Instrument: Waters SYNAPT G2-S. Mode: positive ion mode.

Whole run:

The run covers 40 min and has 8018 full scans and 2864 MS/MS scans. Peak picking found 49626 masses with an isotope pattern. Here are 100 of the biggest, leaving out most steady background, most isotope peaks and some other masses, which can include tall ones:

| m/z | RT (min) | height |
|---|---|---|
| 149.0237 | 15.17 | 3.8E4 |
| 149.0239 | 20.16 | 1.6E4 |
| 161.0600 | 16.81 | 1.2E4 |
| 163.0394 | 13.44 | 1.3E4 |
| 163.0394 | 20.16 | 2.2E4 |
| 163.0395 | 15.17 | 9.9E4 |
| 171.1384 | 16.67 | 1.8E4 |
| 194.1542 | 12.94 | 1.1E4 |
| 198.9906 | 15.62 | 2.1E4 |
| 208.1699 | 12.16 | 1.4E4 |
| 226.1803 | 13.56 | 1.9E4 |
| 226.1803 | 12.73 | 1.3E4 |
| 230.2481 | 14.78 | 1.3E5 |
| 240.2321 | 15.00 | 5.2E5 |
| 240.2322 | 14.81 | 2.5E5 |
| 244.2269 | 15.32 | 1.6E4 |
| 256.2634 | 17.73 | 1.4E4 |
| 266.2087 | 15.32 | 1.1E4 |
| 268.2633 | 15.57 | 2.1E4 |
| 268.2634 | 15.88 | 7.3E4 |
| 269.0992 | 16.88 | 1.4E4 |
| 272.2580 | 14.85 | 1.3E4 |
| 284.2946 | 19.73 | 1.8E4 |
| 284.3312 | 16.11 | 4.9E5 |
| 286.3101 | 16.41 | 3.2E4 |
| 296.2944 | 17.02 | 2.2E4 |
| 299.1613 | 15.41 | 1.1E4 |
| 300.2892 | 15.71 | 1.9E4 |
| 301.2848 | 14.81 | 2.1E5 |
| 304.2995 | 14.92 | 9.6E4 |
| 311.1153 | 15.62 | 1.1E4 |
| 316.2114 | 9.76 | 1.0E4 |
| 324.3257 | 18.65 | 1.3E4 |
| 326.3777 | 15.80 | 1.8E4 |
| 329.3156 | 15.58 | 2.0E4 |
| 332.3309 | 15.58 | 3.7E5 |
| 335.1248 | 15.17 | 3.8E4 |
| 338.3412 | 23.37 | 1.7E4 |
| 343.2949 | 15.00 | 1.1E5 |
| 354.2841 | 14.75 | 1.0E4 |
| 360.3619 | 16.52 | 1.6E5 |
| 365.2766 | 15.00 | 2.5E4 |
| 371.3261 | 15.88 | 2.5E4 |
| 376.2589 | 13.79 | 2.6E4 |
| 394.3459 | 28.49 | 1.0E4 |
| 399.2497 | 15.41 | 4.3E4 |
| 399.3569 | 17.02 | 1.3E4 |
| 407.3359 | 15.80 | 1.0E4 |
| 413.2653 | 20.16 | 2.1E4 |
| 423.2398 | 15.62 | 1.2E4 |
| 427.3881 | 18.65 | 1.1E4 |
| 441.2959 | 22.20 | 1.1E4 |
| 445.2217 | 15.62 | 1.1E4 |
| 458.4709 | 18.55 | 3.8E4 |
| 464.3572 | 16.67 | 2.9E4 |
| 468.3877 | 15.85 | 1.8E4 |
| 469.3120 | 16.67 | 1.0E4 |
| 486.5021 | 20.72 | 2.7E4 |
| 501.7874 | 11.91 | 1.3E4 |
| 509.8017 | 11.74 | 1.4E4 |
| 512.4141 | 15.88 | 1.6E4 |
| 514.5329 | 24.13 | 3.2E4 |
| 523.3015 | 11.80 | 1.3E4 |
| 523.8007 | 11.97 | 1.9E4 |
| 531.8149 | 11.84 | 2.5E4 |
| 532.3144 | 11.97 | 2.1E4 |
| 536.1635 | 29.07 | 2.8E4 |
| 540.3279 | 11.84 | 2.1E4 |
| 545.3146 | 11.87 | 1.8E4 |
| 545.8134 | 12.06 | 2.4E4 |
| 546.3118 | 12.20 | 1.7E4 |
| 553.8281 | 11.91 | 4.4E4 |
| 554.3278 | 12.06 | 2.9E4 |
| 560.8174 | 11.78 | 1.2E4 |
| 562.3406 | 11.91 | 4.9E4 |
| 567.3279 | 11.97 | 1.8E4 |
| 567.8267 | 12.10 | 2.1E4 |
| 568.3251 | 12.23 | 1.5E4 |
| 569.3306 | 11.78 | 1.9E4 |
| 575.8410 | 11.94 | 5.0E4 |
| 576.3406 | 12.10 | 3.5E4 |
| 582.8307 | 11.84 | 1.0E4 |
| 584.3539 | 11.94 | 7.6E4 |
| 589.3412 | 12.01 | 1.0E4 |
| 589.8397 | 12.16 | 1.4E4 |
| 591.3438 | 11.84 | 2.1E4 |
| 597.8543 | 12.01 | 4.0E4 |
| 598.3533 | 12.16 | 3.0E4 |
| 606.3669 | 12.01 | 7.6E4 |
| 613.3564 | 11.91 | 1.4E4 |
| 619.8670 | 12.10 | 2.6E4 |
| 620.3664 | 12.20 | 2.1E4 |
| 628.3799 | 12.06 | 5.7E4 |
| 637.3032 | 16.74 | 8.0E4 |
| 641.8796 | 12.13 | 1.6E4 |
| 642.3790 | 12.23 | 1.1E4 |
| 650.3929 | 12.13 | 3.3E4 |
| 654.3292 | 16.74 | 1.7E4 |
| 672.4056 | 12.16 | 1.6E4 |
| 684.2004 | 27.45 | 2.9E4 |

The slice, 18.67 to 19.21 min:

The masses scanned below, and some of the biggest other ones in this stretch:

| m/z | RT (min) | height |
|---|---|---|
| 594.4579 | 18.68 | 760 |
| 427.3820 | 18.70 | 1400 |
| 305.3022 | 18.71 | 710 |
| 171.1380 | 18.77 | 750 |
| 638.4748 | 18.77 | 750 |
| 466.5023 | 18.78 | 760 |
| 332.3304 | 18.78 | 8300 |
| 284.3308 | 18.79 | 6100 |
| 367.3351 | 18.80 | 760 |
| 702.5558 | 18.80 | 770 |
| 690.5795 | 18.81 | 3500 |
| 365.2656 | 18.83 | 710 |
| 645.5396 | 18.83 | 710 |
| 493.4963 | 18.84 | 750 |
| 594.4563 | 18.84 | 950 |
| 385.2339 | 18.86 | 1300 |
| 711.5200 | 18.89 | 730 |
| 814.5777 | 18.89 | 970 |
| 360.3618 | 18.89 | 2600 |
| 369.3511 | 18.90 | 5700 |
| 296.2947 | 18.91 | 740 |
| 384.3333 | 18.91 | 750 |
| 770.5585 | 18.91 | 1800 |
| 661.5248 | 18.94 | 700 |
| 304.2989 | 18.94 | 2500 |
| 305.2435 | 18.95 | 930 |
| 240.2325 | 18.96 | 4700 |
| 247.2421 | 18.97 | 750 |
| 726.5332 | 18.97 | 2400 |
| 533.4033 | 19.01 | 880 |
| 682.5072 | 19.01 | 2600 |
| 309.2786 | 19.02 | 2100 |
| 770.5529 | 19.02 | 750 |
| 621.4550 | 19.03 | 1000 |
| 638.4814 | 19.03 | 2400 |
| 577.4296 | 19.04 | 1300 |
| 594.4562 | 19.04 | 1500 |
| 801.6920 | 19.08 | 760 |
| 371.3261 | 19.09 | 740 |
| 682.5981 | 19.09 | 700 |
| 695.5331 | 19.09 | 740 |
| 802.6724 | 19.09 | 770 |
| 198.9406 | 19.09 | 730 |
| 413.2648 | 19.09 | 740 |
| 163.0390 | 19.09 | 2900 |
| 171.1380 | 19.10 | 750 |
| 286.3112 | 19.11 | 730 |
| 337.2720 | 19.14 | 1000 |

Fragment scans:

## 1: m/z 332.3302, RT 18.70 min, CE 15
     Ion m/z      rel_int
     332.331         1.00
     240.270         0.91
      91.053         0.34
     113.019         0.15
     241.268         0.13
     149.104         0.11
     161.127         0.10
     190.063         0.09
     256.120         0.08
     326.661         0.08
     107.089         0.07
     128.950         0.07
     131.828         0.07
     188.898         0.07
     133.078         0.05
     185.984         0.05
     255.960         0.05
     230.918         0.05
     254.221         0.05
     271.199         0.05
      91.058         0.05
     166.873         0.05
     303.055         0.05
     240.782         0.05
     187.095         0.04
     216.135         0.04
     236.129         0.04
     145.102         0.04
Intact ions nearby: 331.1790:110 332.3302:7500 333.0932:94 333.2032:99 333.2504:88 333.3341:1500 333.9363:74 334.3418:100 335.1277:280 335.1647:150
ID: Tentatively Benzyl-dimethyl-tetradecylammonium, CCCCCCCCCCCCCC[N+](C)(C)Cc1ccccc1 or a related isomer (C23H42N, [M]+). Class: Benzene and substituted derivatives.
Peaks: 91.053 = C7H7+ | 145.102 = C11H13+ | 240.270 = C16H34N+ | 332.331 = precursor

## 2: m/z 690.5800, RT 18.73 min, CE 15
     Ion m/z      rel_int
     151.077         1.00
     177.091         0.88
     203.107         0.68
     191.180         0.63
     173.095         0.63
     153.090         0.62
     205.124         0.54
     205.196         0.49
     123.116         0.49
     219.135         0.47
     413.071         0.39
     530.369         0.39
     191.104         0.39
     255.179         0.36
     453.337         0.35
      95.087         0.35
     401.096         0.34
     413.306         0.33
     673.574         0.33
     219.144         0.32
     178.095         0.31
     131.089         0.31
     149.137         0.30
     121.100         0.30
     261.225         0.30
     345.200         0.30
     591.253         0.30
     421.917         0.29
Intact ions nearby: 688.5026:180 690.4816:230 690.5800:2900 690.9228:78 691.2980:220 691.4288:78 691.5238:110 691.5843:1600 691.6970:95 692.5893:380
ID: Small ions: 149.137 C5H17N4O+. Ranked ion formulas (unconfirmed): C39H81NO6P+, score 0.26.

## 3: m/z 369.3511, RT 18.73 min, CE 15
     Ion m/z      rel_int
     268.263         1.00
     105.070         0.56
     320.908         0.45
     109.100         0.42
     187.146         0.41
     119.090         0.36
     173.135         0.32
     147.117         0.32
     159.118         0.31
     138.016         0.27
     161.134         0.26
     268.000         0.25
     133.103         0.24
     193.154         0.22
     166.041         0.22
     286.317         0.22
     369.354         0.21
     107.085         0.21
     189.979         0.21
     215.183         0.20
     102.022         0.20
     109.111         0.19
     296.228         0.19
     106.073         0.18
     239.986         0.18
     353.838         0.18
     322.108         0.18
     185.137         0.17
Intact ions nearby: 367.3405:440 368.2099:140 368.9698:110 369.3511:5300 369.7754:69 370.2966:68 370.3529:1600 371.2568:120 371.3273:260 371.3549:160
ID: Best ion formula, uncertain: C27H45+. The call may need more than this one scan. Some main peaks are unassigned, so the spectrum may be mixed.

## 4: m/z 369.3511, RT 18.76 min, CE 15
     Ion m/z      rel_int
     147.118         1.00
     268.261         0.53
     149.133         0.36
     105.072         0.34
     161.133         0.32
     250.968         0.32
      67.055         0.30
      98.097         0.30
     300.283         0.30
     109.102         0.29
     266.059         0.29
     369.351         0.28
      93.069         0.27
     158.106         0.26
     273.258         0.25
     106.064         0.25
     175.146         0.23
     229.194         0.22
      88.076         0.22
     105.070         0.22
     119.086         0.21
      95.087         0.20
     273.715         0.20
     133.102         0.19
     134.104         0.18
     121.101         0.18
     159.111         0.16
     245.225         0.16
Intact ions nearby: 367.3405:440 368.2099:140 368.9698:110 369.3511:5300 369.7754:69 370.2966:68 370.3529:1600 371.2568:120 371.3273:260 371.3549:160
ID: Best ion formula, uncertain: C27H45+. The call may need more than this one scan. Some main peaks are unassigned, so the spectrum may be mixed.

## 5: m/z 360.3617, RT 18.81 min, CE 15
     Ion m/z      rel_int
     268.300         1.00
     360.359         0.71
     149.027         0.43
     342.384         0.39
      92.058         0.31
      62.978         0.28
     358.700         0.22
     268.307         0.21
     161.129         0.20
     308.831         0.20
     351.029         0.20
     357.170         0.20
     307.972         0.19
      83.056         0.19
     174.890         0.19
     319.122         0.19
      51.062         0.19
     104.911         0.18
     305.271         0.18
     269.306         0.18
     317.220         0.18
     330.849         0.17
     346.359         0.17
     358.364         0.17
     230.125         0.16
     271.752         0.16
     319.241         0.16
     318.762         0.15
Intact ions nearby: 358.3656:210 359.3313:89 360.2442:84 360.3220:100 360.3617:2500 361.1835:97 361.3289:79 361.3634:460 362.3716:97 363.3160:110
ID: Tentatively Cetalkonium, CCCCCCCCCCCCCCCC[N+](C)(C)Cc1ccccc1 or a related isomer (C25H46N, [M]+). Some main peaks are unassigned, so the spectrum may be mixed.

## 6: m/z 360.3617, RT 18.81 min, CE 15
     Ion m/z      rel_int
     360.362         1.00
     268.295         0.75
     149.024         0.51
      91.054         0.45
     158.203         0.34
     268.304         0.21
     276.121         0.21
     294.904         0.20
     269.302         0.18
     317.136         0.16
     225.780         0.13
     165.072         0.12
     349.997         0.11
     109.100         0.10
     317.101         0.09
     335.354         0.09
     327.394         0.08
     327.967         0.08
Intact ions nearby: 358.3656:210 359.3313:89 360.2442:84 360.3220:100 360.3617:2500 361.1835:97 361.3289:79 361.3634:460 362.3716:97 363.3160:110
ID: Best ion formula, uncertain: C25H46N+. Some main peaks are unassigned, so the spectrum may be mixed.

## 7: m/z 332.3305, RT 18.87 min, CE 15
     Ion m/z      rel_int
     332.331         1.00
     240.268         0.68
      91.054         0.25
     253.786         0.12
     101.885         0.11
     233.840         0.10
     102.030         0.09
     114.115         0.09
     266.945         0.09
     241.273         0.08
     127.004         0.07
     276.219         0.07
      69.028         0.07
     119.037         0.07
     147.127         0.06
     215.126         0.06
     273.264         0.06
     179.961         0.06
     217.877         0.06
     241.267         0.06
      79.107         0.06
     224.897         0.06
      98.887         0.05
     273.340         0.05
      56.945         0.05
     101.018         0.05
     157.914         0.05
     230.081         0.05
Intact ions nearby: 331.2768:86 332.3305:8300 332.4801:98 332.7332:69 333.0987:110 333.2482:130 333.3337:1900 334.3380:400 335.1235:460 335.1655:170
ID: Tentatively Benzyl-dimethyl-tetradecylammonium, CCCCCCCCCCCCCC[N+](C)(C)Cc1ccccc1 or a related isomer (C23H42N, [M]+). Class: Benzene and substituted derivatives.
Peaks: 91.054 = C7H7+ | 240.268 = C16H34N+ | 332.331 = precursor

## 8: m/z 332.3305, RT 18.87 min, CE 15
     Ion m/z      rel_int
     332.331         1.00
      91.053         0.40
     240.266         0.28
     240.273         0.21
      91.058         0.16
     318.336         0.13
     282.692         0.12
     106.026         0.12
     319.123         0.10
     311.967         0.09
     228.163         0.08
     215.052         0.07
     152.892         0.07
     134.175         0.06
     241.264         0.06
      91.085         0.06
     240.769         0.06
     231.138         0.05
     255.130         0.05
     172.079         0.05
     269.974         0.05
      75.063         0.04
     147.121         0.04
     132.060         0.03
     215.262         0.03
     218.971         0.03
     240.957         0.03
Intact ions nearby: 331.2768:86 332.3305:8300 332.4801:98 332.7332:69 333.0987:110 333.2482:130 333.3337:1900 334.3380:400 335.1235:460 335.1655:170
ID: Tentatively Benzyl-dimethyl-tetradecylammonium, CCCCCCCCCCCCCC[N+](C)(C)Cc1ccccc1 or a related isomer (C23H42N, [M]+).

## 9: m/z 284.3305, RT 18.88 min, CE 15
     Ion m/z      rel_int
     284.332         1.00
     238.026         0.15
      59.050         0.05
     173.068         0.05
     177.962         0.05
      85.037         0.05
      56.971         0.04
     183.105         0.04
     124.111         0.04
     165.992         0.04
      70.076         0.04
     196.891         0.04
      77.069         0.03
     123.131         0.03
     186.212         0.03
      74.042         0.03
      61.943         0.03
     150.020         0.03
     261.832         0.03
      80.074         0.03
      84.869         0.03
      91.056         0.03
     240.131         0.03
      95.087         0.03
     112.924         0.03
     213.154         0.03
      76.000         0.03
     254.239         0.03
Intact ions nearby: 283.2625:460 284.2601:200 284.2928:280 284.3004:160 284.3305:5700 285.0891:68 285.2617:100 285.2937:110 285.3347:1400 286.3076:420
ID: Small ions: 77.069 C2H9N2O+, 59.050 C3H7O+.

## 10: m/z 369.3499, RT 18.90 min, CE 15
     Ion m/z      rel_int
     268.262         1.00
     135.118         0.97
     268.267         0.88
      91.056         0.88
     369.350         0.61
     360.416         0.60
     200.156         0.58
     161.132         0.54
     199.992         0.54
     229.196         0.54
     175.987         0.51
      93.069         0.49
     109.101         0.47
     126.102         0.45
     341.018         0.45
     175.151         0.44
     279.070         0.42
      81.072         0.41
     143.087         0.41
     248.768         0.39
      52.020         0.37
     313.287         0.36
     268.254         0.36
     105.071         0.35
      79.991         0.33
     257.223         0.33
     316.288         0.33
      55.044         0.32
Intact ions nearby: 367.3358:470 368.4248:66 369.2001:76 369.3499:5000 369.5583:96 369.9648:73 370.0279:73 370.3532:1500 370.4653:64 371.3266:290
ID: Best ion formula, uncertain: C27H45+. The call may need more than this one scan. Some main peaks are unassigned, so the spectrum may be mixed.

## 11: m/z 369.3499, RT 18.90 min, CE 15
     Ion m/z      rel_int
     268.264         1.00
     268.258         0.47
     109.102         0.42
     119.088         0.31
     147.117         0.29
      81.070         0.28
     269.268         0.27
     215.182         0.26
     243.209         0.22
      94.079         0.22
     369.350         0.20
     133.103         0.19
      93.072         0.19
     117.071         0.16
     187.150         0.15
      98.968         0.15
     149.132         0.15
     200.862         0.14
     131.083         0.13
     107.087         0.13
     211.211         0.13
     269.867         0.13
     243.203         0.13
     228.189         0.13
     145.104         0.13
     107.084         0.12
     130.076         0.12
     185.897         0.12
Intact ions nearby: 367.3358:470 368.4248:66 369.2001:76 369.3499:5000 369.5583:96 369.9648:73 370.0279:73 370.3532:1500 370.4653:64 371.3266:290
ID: Small ions: 109.102 C8H13+, 81.070 C6H9+.

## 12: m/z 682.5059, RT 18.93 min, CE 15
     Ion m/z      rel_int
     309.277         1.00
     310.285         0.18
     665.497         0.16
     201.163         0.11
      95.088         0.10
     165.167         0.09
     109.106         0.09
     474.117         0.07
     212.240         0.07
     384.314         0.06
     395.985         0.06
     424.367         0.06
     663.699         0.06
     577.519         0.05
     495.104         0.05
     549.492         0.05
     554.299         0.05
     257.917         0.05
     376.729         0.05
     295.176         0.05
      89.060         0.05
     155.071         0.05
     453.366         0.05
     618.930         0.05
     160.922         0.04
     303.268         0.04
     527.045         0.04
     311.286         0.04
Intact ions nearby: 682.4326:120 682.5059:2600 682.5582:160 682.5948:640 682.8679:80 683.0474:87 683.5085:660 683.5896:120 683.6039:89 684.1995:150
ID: Ranked ion formulas (unconfirmed): C42H68NO6+, score 0.08.

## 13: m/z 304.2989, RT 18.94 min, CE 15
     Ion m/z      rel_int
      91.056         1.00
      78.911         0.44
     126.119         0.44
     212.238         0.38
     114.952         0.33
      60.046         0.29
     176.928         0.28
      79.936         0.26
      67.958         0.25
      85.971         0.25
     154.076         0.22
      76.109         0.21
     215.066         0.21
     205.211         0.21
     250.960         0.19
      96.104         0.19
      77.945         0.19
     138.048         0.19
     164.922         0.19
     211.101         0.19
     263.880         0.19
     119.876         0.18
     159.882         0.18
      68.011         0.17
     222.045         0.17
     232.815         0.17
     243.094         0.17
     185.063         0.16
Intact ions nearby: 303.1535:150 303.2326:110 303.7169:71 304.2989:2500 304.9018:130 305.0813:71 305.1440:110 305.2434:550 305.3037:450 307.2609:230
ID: Small ions: 68.011 C3H2NO+, 60.046 C2H6NO+.

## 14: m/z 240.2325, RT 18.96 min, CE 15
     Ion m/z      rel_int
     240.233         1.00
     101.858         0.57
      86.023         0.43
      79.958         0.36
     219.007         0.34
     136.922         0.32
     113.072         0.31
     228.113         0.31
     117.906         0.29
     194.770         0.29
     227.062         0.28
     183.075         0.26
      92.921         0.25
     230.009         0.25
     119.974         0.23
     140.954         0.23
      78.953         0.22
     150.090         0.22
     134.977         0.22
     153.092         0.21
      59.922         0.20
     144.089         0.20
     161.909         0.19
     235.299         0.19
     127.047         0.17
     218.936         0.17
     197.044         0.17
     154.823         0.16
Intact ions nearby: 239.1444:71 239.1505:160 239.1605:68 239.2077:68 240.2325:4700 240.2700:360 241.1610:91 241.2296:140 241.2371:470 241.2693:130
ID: Unassigned.

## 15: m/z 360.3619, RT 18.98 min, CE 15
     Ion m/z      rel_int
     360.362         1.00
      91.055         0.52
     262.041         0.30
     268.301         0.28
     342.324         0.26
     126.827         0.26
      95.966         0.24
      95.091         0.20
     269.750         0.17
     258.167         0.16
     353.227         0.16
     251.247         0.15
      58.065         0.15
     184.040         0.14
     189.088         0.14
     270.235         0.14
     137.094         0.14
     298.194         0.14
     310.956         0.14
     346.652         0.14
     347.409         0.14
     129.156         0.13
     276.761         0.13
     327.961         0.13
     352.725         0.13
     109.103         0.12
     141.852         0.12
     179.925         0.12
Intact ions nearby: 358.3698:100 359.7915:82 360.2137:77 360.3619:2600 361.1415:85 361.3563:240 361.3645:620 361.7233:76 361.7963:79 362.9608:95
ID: Tentatively Cetalkonium, CCCCCCCCCCCCCCCC[N+](C)(C)Cc1ccccc1 or a related isomer (C25H46N, [M]+). Some main peaks are unassigned, so the spectrum may be mixed.

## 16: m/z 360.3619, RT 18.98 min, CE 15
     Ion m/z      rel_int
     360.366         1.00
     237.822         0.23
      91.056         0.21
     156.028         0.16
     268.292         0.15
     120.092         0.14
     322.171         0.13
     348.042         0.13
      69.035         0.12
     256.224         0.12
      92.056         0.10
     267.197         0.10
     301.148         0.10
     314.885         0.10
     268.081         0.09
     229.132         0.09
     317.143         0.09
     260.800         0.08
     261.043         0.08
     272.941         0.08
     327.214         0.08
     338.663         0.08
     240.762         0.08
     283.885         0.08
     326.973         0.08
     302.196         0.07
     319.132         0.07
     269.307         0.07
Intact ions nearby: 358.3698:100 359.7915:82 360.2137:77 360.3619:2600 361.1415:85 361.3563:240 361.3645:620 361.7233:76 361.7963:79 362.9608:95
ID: Composition C25H46N+; not identified further. This scan alone may not settle the call.

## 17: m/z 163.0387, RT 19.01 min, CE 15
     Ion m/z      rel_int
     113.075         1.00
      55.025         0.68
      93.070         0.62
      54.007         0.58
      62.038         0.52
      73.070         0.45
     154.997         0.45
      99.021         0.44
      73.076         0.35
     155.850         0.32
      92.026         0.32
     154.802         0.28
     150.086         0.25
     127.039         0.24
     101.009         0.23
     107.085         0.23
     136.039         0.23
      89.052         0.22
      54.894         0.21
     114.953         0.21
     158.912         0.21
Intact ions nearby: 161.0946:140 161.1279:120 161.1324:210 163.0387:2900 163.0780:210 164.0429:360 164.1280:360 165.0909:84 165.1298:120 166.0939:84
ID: Best ion formula, uncertain: C9H7O3+. This scan alone may not settle the call. Some main peaks are unassigned, so the spectrum may be mixed.

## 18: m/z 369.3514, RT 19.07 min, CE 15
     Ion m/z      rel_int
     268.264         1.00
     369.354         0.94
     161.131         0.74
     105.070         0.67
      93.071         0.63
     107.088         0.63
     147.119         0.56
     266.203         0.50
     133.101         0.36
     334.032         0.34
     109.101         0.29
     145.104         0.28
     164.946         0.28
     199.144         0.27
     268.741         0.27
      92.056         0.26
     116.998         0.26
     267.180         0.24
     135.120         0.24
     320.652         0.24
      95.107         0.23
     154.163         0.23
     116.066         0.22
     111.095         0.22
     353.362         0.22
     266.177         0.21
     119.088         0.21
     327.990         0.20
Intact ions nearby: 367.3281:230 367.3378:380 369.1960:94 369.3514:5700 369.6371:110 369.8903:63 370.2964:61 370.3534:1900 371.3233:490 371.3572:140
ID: Best ion formula, uncertain: C27H45+. The call may need more than this one scan. Some main peaks are unassigned, so the spectrum may be mixed.

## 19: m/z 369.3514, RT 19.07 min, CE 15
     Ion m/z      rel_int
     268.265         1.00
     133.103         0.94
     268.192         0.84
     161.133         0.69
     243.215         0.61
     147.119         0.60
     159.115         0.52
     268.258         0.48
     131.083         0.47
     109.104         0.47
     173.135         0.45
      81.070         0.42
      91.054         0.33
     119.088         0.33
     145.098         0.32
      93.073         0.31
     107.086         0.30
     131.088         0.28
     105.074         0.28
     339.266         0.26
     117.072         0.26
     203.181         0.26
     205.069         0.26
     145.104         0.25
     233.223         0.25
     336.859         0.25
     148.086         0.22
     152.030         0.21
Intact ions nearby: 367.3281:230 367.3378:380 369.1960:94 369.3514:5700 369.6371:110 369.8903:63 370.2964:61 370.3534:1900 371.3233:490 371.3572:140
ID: Best ion formula, uncertain: C27H45+. The call may need more than this one scan. Some main peaks are unassigned, so the spectrum may be mixed.

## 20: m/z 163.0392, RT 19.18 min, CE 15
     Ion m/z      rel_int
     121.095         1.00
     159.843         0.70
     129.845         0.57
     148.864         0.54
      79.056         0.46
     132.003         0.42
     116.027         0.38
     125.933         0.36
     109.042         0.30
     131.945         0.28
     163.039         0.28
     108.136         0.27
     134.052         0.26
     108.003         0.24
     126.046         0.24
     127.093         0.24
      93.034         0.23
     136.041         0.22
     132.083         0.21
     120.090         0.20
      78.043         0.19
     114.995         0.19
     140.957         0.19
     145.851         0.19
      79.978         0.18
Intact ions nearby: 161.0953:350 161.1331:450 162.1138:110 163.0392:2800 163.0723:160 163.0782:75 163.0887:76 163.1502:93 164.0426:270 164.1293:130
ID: Best ion formula, uncertain: C9H7O3+. This scan alone may not settle the call. Some main peaks are unassigned, so the spectrum may be mixed.

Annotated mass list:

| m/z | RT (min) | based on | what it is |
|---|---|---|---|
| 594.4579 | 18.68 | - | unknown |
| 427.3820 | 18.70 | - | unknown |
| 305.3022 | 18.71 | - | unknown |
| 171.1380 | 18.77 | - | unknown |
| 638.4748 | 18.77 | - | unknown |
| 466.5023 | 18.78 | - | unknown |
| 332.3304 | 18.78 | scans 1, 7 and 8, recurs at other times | tentatively Benzyl-dimethyl-tetradecylammonium or an isomer, C23H42N [M]+, usually a lab contaminant (perhaps background, or a peak's tail) |
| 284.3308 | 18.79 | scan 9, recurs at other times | unknown (perhaps background, or a peak's tail) |
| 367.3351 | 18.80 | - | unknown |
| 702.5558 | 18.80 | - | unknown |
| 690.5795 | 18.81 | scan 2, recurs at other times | unknown (perhaps background, or a peak's tail) |
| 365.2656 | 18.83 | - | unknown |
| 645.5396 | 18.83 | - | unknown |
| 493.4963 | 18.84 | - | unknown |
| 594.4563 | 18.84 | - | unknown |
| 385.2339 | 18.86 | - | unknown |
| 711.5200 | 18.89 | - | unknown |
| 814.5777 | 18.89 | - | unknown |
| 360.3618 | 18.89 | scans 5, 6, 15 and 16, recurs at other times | tentatively Cetalkonium or an isomer, C25H46N [M]+ (the spectrum may be mixed), usually a lab contaminant (perhaps background, or a peak's tail) |
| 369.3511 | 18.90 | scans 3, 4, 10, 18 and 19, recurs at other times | tentatively C27H45+ (the spectrum may be mixed) (perhaps background, or a peak's tail) |
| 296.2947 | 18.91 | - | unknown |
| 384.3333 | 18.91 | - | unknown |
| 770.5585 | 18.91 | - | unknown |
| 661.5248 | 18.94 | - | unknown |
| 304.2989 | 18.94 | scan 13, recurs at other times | unknown (perhaps background, or a peak's tail) |
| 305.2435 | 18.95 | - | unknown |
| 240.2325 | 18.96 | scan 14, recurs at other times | unknown (perhaps background, or a peak's tail) |
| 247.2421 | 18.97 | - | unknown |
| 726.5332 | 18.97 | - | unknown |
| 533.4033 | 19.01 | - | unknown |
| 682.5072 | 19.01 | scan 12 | unknown |
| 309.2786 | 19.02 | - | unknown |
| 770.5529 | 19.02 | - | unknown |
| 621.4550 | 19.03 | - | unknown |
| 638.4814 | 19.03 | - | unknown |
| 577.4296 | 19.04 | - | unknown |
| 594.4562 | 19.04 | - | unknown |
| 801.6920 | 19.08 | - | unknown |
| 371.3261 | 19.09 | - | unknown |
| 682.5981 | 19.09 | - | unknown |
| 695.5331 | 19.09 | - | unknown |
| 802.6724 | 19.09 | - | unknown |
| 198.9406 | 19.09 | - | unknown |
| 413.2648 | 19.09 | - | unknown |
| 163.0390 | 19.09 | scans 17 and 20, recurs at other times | tentatively C9H7O3+ (the spectrum may be mixed) (perhaps background, or a peak's tail) |
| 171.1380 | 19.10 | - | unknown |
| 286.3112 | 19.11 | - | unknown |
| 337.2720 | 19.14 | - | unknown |